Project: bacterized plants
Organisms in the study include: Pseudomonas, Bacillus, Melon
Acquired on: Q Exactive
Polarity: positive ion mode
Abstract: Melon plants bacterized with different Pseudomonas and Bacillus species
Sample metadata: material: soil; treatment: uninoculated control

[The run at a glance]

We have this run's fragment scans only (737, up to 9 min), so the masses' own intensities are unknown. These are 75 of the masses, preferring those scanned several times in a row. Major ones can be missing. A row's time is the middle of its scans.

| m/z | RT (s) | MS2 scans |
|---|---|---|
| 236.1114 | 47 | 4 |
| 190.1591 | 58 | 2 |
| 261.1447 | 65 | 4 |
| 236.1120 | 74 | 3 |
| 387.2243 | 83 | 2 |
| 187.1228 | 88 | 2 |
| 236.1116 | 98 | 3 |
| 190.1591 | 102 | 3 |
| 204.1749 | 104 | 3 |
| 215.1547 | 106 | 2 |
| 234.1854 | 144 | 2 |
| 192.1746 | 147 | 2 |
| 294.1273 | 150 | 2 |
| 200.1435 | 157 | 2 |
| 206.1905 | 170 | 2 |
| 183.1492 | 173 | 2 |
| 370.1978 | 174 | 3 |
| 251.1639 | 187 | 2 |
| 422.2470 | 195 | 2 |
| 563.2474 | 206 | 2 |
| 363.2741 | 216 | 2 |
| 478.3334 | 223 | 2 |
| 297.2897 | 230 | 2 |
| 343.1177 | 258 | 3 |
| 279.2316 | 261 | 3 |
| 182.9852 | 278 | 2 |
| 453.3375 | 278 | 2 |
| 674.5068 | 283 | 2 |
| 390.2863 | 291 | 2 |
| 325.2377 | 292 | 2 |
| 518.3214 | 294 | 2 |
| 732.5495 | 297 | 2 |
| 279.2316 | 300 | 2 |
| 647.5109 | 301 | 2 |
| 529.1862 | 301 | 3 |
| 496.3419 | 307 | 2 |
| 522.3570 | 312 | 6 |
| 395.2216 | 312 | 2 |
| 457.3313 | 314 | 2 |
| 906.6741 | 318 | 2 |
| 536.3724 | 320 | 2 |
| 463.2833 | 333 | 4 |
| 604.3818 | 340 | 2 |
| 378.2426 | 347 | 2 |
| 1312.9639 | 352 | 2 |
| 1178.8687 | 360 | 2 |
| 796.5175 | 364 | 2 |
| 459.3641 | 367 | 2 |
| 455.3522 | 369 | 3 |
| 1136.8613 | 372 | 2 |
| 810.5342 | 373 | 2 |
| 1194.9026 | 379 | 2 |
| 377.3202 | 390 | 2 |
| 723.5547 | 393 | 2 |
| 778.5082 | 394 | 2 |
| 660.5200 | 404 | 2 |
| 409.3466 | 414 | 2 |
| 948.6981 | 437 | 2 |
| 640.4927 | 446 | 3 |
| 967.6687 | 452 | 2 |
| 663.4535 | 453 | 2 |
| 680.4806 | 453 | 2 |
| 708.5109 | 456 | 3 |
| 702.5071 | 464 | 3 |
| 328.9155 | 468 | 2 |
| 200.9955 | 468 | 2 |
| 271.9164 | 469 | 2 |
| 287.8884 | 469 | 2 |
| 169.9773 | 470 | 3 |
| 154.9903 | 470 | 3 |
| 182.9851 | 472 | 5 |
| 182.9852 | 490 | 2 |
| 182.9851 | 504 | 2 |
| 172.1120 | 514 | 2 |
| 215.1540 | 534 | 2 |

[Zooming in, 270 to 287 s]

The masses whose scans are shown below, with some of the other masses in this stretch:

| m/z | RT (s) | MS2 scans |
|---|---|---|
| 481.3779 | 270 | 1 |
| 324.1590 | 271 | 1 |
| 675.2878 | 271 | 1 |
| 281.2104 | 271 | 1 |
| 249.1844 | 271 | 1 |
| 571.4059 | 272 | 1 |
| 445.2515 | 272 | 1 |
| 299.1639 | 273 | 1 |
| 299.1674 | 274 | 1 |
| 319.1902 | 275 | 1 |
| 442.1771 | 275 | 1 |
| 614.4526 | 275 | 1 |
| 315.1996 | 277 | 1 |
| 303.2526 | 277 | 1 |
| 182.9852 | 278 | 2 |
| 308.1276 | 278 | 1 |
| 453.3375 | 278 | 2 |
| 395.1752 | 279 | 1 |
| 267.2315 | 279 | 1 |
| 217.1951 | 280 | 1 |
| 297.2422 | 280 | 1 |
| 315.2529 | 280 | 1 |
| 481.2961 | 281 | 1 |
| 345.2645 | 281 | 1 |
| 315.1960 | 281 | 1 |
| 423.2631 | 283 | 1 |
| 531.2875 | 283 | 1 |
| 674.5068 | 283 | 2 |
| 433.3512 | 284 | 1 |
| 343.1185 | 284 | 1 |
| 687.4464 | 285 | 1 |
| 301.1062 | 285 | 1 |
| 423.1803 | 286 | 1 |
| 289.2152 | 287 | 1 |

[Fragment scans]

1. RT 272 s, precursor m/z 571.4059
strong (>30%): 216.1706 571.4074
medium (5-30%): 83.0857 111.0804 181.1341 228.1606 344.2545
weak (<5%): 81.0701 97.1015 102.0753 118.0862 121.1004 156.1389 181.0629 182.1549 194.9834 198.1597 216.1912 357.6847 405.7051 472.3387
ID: Low-mass fragments fit 156.1389 C9H18NO+, 118.0862 C5H12NO2+, 83.0857 C6H11+, 81.0701 C6H9+. Tentative formulas, best first: C29H55N4O7+ 0.10. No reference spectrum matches.

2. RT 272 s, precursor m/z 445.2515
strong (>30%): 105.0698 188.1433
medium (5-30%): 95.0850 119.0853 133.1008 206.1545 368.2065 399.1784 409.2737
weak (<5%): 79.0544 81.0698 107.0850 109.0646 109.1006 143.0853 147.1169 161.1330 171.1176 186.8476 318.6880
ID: Low-mass fragments fit 133.1008 C10H13+, 119.0853 C9H11+, 105.0698 C8H9+, 95.0850 C7H11+. Tentative formulas, best first: C25H37N2O3S+ 0.16. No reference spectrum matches.

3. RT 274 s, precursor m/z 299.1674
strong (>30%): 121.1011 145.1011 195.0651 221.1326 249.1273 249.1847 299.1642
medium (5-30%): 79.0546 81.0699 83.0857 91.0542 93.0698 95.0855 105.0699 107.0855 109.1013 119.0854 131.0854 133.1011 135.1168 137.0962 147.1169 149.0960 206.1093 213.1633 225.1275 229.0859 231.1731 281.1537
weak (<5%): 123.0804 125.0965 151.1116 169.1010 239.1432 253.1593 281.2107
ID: Low-mass fragments fit 147.1169 C11H15+, 135.1168 C10H15+, 133.1011 C10H13+, 119.0854 C9H11+, 109.1013 C8H13+, 107.0855 C8H11+, 105.0699 C8H9+, 95.0855 C7H11+, 93.0698 C7H9+, 91.0542 C7H7+, 83.0857 C6H11+, 81.0699 C6H9+, 79.0546 C6H7+. Formula: undetermined. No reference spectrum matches.

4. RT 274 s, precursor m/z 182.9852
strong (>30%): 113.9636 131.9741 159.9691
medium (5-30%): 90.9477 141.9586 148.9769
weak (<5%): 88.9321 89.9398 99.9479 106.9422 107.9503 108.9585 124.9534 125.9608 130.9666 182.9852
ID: Likely inorganic or metal-containing ion. (p = 0.80)

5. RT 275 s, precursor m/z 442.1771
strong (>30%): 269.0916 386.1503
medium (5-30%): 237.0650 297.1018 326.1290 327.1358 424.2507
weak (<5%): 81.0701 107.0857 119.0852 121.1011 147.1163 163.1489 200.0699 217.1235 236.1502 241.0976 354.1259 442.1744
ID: Ion formula probably C26H24N3O4+. (p = 0.65).
Peak assignments: 237.0650 = C14H9N2O2+ | 269.0916 = C15H13N2O3+ | 297.1018 = C20H13N2O+ | 326.1290 = C21H16N3O+ | 386.1503 = C23H20N3O3+ (loss of C3H4O) | 442.1744 = C26H24N3O4+ precursor

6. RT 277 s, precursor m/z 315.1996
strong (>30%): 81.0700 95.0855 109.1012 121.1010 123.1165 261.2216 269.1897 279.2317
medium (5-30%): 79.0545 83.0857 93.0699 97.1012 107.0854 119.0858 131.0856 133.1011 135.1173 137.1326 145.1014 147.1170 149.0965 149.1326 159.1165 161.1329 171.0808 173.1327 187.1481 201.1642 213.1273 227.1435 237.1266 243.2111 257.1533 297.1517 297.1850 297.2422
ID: Low-mass fragments fit 149.1326 C11H17+, 137.1326 C10H17+, 135.1173 C10H15+, 123.1165 C9H15+, 109.1012 C8H13+, 107.0854 C8H11+, 97.1012 C7H13+, 95.0855 C7H11+, 93.0699 C7H9+, 83.0857 C6H11+, 81.0700 C6H9+, 79.0545 C6H7+. Formula: undetermined. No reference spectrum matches.

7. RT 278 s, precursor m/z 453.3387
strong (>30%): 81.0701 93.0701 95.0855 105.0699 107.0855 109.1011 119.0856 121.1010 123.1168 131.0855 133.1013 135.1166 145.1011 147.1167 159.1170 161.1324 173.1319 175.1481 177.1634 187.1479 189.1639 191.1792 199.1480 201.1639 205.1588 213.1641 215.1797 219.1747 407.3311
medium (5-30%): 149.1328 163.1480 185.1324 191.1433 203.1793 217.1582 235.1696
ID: Composition C30H45O3+; not identified further. (p = 1.00). Class: Prenol lipids.
Peak assignments: 81.0701 = C6H9+ | 93.0701 = C7H9+ | 95.0855 = C7H11+ | 105.0699 = C8H9+ | 107.0855 = C8H11+ | 109.1011 = C8H13+ | 119.0856 = C9H11+ | 123.1168 = C9H15+ | 131.0855 = C10H11+ | 133.1013 = C10H13+ | 135.1166 = C10H15+ | 145.1011 = C11H13+ | 147.1167 = C11H15+ | 149.1328 = C11H17+ | 159.1170 = C12H15+ | 161.1324 = C12H17+ | 163.1480 = C12H19+ | 173.1319 = C13H17+ | 175.1481 = C13H19+ | 177.1634 = C13H21+ | 185.1324 = C14H17+ | 187.1479 = C14H19+ | 189.1639 = C14H21+ | 191.1433 = C13H19O+ | 191.1792 = C14H23+ | 199.1480 = C15H19+ | 201.1639 = C15H21+ | 203.1793 = C15H23+ | 205.1588 = C14H21O+ | 213.1641 = C16H21+ | 215.1797 = C16H23+ | 217.1582 = C15H21O+ | 219.1747 = C15H23O+ | 235.1696 = C15H23O2+ | 407.3311 = C29H43O+ (loss of CH2O2)

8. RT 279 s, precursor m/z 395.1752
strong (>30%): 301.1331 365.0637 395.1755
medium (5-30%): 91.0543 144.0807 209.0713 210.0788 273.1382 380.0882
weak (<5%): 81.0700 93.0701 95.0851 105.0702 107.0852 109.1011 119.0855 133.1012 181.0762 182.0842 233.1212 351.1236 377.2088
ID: Low-mass fragments fit 144.0807 C10H10N+, 91.0543 C7H7+. Formula: undetermined. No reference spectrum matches.

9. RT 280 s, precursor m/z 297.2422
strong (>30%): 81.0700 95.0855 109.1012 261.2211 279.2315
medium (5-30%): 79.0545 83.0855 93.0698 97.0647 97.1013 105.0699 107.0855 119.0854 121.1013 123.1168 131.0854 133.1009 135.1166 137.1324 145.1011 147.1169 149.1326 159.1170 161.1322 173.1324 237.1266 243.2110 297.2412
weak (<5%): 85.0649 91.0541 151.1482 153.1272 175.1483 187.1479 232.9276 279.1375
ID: Composition C18H33O3+; not identified further. (p = 1.00).
Peak assignments: 79.0545 = C6H7+ | 81.0700 = C6H9+ | 83.0855 = C6H11+ | 85.0649 = C5H9O+ | 91.0541 = C7H7+ | 93.0698 = C7H9+ | 95.0855 = C7H11+ | 97.0647 = C6H9O+ | 97.1013 = C7H13+ | 105.0699 = C8H9+ | 107.0855 = C8H11+ | 109.1012 = C8H13+ | 119.0854 = C9H11+ | 123.1168 = C9H15+ | 131.0854 = C10H11+ | 133.1009 = C10H13+ | 135.1166 = C10H15+ | 137.1324 = C10H17+ | 145.1011 = C11H13+ | 147.1169 = C11H15+ | 149.1326 = C11H17+ | 159.1170 = C12H15+ | 161.1322 = C12H17+ | 243.2110 = C18H27+ (loss of 3 H2O) | 261.2211 = C18H29O+ (loss of 2 H2O) | 279.2315 = C18H31O2+ (loss of H2O) | 297.2412 = C18H33O3+ precursor

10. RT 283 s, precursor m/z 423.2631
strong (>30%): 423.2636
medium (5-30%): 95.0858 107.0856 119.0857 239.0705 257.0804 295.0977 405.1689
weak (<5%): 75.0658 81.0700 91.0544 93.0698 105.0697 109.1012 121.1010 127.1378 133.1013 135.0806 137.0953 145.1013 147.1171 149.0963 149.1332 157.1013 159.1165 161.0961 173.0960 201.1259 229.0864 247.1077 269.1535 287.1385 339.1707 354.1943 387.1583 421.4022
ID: Low-mass fragments fit 159.1165 C12H15+, 157.1013 C12H13+, 149.1332 C11H17+, 147.1171 C11H15+, 145.1013 C11H13+, 133.1013 C10H13+, 119.0857 C9H11+, 109.1012 C8H13+, 107.0856 C8H11+, 105.0697 C8H9+, 95.0858 C7H11+, 93.0698 C7H9+, 91.0544 C7H7+, 81.0700 C6H9+. Formula: undetermined. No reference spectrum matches.

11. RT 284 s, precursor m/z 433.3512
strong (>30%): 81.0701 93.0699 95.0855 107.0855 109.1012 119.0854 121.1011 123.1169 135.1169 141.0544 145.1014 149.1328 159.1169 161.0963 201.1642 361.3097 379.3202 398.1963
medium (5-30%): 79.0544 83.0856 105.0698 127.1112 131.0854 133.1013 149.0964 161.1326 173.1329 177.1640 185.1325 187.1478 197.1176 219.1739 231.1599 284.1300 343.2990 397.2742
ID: Ion C24H49O6+, likely [M+H]+ of C24H48O6; structure open. A better scan would help confirm this. (p = 0.71).
Peak assignments: 79.0544 = C6H7+ | 81.0701 = C6H9+ | 83.0856 = C6H11+ | 93.0699 = C7H9+ | 95.0855 = C7H11+ | 105.0698 = C8H9+ | 107.0855 = C8H11+ | 109.1012 = C8H13+ | 119.0854 = C9H11+ | 123.1169 = C9H15+ | 127.1112 = C8H15O+ | 131.0854 = C10H11+ | 133.1013 = C10H13+ | 135.1169 = C10H15+ | 141.0544 = C7H9O3+ | 145.1014 = C11H13+ | 149.0964 = C10H13O+ | 149.1328 = C11H17+ | 159.1169 = C12H15+ | 161.0963 = C11H13O+ | 161.1326 = C12H17+ | 173.1329 = C13H17+ | 177.1640 = C13H21+ | 185.1325 = C14H17+ | 187.1478 = C14H19+ | 197.1176 = C11H17O3+ | 201.1642 = C15H21+ | 219.1739 = C15H23O+ | 231.1599 = C12H23O4+ | 343.2990 = C24H39O+ | 361.3097 = C24H41O2+ | 379.3202 = C24H43O3+ (loss of 3 H2O)

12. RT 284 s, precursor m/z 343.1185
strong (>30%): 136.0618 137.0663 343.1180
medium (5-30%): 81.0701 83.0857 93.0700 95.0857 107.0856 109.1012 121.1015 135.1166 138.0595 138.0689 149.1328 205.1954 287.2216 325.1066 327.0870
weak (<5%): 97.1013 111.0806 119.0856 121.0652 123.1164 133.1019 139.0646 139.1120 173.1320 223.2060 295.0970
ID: Low-mass fragments fit 135.1166 C10H15+, 109.1012 C8H13+, 107.0856 C8H11+, 95.0857 C7H11+, 93.0700 C7H9+, 83.0857 C6H11+, 81.0701 C6H9+. Formula: undetermined. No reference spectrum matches.

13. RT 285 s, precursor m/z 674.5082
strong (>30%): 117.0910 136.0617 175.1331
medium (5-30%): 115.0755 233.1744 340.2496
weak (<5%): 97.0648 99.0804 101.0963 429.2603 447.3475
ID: Composition C33H72NO12+; not identified further. (p = 0.99). Class: Organooxygen compounds.
Peak assignments: 115.0755 = C6H11O2+ | 117.0910 = C6H13O2+ | 175.1331 = C9H19O3+ | 233.1744 = C12H25O4+ | 340.2496 = C19H34NO4+

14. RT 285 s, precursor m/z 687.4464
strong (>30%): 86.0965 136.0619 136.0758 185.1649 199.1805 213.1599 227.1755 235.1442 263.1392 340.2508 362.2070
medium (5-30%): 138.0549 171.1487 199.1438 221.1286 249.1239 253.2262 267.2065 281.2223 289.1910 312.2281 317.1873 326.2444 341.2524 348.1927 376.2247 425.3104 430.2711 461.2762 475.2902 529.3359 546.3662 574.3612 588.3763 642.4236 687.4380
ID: Ion C36H59N6O7+, likely [M+H]+ of C36H58N6O7; structure open. (p = 0.74).
Candidates for C36H58N6O7 [M+H]+, with the chance of each: 22% Nocardiamide A, CCC(C)C1NC(=O)C(CC(C)C)NC(=O)C(C(C)C)NC(=O)C(C(C)C)NC(=O)C(C(C)C)NC(=O)C(Cc2ccc(O)cc2)NC1=O | 3% CCC(C)C1NC(=O)C(CC(C)C)NC(=O)C(C(C)C)NC(=O)C(C(C)C)NC(=O)C(Cc2ccc(O)cc2)NC(=O)C(C(C)C)NC1=O (in silico) | 3% CCC(C)C1NC(=O)C(C(C)C)NC(=O)C(Cc2ccc(O)cc2)NC(=O)C(C(C)C)NC(=O)C(C(C)C)NC(=O)C(CC(C)C)NC1=O (in silico) | 72% other
Peak assignments: 86.0965 = C5H12N+ | 136.0619 = C5H6N5+ | 136.0758 = C8H10NO+ | 138.0549 = C7H8NO2+ | 171.1487 = C9H19N2O+ | 185.1649 = C10H21N2O+ | 199.1438 = C10H19N2O2+ | 199.1805 = C11H23N2O+ | 213.1599 = C11H21N2O2+ | 221.1286 = C12H17N2O2+ | 227.1755 = C12H23N2O2+ | 235.1442 = C13H19N2O2+ | 249.1239 = C13H17N2O3+ | 263.1392 = C14H19N2O3+ | 267.2065 = C15H27N2O2+ | 281.2223 = C16H29N2O2+ | 289.1910 = C17H25N2O2+ | 312.2281 = C16H30N3O3+ | 317.1873 = C18H25N2O3+ | 326.2444 = C17H32N3O3+ | 348.1927 = C18H26N3O4+ | 362.2070 = C19H28N3O4+ | 430.2711 = C24H36N3O4+ | 461.2762 = C24H37N4O5+ | 588.3763 = C31H50N5O6+ (loss of C5H9NO) | 642.4236 = C35H56N5O6+ (loss of CH3NO) | 687.4380 = C36H59N6O7+ precursor

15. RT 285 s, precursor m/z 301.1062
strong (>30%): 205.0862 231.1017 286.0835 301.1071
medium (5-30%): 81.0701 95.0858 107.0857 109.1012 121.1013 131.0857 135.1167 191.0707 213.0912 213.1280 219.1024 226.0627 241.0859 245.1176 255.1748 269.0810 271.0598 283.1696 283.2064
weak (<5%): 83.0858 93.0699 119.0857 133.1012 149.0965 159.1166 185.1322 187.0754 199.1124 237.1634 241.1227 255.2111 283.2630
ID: Ion C17H17O5+, likely [M+H]+ of C17H16O5; structure open. (p = 0.82).
Peak assignments: 81.0701 = C6H9+ | 83.0858 = C6H11+ | 93.0699 = C7H9+ | 95.0858 = C7H11+ | 107.0857 = C8H11+ | 119.0857 = C9H11+ | 131.0857 = C10H11+ | 133.1012 = C10H13+ | 149.0965 = C10H13O+ | 185.1322 = C14H17+ | 187.0754 = C12H11O2+ | 191.0707 = C11H11O3+ | 199.1124 = C14H15O+ | 205.0862 = C12H13O3+ (loss of C5H4O2) | 213.0912 = C14H13O2+ (loss of C3H4O3) | 213.1280 = C15H17O+ (loss of C2O4) | 219.1024 = C13H15O3+ (loss of C4H2O2) | 226.0627 = C14H10O3+• | 231.1017 = C14H15O3+ (loss of C3H2O2) | 241.0859 = C15H13O3+ (loss of C2H4O2) | 245.1176 = C15H17O3+ (loss of C2O2) | 269.0810 = C16H13O4+ (loss of CH4O) | 271.0598 = C15H11O5+ (loss of C2H6) | 286.0835 = C16H14O5+• | 301.1071 = C17H17O5+ precursor

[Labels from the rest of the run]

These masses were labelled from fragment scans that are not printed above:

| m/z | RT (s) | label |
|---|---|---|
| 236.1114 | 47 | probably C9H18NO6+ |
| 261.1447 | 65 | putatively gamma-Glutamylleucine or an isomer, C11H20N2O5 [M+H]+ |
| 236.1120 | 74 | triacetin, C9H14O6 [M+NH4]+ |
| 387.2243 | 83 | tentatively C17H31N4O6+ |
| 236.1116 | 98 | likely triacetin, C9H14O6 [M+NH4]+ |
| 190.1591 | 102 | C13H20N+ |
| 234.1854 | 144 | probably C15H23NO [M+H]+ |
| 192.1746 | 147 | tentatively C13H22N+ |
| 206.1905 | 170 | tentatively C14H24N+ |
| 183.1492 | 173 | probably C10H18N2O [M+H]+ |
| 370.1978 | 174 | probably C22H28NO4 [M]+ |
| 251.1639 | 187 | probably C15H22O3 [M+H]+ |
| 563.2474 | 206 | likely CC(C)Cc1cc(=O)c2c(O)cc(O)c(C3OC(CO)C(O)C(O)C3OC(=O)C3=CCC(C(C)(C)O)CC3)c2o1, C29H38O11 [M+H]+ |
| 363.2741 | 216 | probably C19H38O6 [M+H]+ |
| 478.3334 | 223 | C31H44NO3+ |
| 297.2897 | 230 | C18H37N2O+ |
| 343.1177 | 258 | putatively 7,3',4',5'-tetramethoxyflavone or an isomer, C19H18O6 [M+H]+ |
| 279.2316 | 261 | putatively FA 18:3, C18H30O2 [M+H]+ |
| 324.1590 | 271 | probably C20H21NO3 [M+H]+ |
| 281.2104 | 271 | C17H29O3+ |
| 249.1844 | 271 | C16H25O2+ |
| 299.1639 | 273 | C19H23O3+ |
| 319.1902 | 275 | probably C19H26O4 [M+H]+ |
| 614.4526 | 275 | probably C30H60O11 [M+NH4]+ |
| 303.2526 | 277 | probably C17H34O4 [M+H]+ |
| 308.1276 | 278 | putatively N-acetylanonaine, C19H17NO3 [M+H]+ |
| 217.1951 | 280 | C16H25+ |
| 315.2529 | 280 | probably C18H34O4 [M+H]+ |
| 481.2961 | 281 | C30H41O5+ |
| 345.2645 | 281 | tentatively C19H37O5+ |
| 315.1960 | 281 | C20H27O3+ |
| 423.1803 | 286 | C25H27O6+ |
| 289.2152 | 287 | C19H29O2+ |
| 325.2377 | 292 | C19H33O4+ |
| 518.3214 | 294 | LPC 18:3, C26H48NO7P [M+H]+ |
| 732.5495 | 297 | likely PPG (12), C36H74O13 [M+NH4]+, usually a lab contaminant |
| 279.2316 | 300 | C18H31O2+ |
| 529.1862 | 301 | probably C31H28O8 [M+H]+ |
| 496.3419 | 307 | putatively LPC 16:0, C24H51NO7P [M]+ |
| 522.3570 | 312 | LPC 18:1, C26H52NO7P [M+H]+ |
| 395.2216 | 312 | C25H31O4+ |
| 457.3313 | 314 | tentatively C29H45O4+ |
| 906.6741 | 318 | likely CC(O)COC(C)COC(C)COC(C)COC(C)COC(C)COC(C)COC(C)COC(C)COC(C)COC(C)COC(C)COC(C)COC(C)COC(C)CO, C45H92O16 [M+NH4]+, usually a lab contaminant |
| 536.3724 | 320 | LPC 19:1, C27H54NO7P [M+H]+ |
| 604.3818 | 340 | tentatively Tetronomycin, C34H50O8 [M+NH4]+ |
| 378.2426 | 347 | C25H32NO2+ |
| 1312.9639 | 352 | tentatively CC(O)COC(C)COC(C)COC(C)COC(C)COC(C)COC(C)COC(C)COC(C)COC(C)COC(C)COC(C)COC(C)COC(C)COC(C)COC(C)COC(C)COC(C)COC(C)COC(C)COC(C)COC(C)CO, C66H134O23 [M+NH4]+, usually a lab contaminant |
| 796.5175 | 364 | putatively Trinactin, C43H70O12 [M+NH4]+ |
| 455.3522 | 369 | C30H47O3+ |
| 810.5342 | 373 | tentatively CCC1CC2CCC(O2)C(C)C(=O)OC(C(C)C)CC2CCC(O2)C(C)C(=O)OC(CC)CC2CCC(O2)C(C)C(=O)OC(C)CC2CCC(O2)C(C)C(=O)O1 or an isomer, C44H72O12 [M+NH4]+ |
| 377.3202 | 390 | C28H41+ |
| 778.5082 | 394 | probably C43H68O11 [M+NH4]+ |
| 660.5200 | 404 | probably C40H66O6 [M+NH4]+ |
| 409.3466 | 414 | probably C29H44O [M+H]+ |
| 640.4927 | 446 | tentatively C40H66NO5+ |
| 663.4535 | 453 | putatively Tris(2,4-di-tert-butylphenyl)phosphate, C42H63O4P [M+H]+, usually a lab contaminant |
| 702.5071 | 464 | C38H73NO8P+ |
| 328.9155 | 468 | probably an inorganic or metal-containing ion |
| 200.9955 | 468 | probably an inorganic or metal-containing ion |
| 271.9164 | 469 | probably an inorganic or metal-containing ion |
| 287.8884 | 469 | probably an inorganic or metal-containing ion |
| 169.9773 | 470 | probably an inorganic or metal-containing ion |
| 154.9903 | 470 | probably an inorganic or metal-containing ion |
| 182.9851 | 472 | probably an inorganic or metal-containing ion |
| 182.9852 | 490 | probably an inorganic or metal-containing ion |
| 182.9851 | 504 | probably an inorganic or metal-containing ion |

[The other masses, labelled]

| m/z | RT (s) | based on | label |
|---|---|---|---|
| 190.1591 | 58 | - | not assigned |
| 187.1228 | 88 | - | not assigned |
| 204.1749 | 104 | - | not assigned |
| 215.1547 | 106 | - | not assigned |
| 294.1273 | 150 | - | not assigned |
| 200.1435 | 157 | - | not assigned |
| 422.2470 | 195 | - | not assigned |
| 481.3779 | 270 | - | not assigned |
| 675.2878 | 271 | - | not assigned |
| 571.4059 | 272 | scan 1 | not assigned |
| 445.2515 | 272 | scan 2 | not assigned |
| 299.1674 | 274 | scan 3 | not assigned |
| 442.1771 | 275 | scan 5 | tentatively C26H24N3O4+ |
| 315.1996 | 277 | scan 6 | not assigned |
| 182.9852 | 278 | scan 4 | probably an inorganic or metal-containing ion |
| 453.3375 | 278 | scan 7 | C30H45O3+ |
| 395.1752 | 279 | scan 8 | not assigned |
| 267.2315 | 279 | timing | probably [M+H-2H2O]+ of the molecule that gives 303.2526 (C17H34O4) |
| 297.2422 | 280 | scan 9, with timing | probably [M+H-H2O]+ of the molecule that gives 315.2529 (C18H34O4) |
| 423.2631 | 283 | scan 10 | not assigned |
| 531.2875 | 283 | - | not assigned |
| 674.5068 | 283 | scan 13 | C33H72NO12+ |
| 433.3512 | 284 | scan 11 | probably C24H48O6 [M+H]+ |
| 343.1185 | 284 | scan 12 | not assigned |
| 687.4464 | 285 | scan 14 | probably C36H58N6O7 [M+H]+ |
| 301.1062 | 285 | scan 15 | probably C17H16O5 [M+H]+ |
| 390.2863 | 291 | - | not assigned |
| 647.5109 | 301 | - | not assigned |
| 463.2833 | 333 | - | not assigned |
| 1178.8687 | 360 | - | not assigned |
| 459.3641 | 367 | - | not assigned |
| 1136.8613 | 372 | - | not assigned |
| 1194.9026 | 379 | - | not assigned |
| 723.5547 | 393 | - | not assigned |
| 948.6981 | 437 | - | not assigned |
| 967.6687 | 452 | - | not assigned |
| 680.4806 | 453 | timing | probably [M+NH4]+ of the molecule that gives 663.4535 (putatively Tris(2,4-di-tert-butylphenyl)phosphate), usually a lab contaminant |
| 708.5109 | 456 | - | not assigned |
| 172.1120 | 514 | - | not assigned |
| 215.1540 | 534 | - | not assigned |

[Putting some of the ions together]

- At 277 s, 2 masses probably come from one molecule, C17H34O4: 303.2526 [M+H]+ and 267.2315 [M+H-2H2O]+.
- At 280 s, 2 masses probably come from one molecule, C18H34O4: 315.2529 [M+H]+ and 297.2422 [M+H-H2O]+.
- At 453 s, 2 masses probably come from one molecule, putatively Tris(2,4-di-tert-butylphenyl)phosphate (C42H63O4P), usually a lab contaminant: 663.4535 [M+H]+ and 680.4806 [M+NH4]+.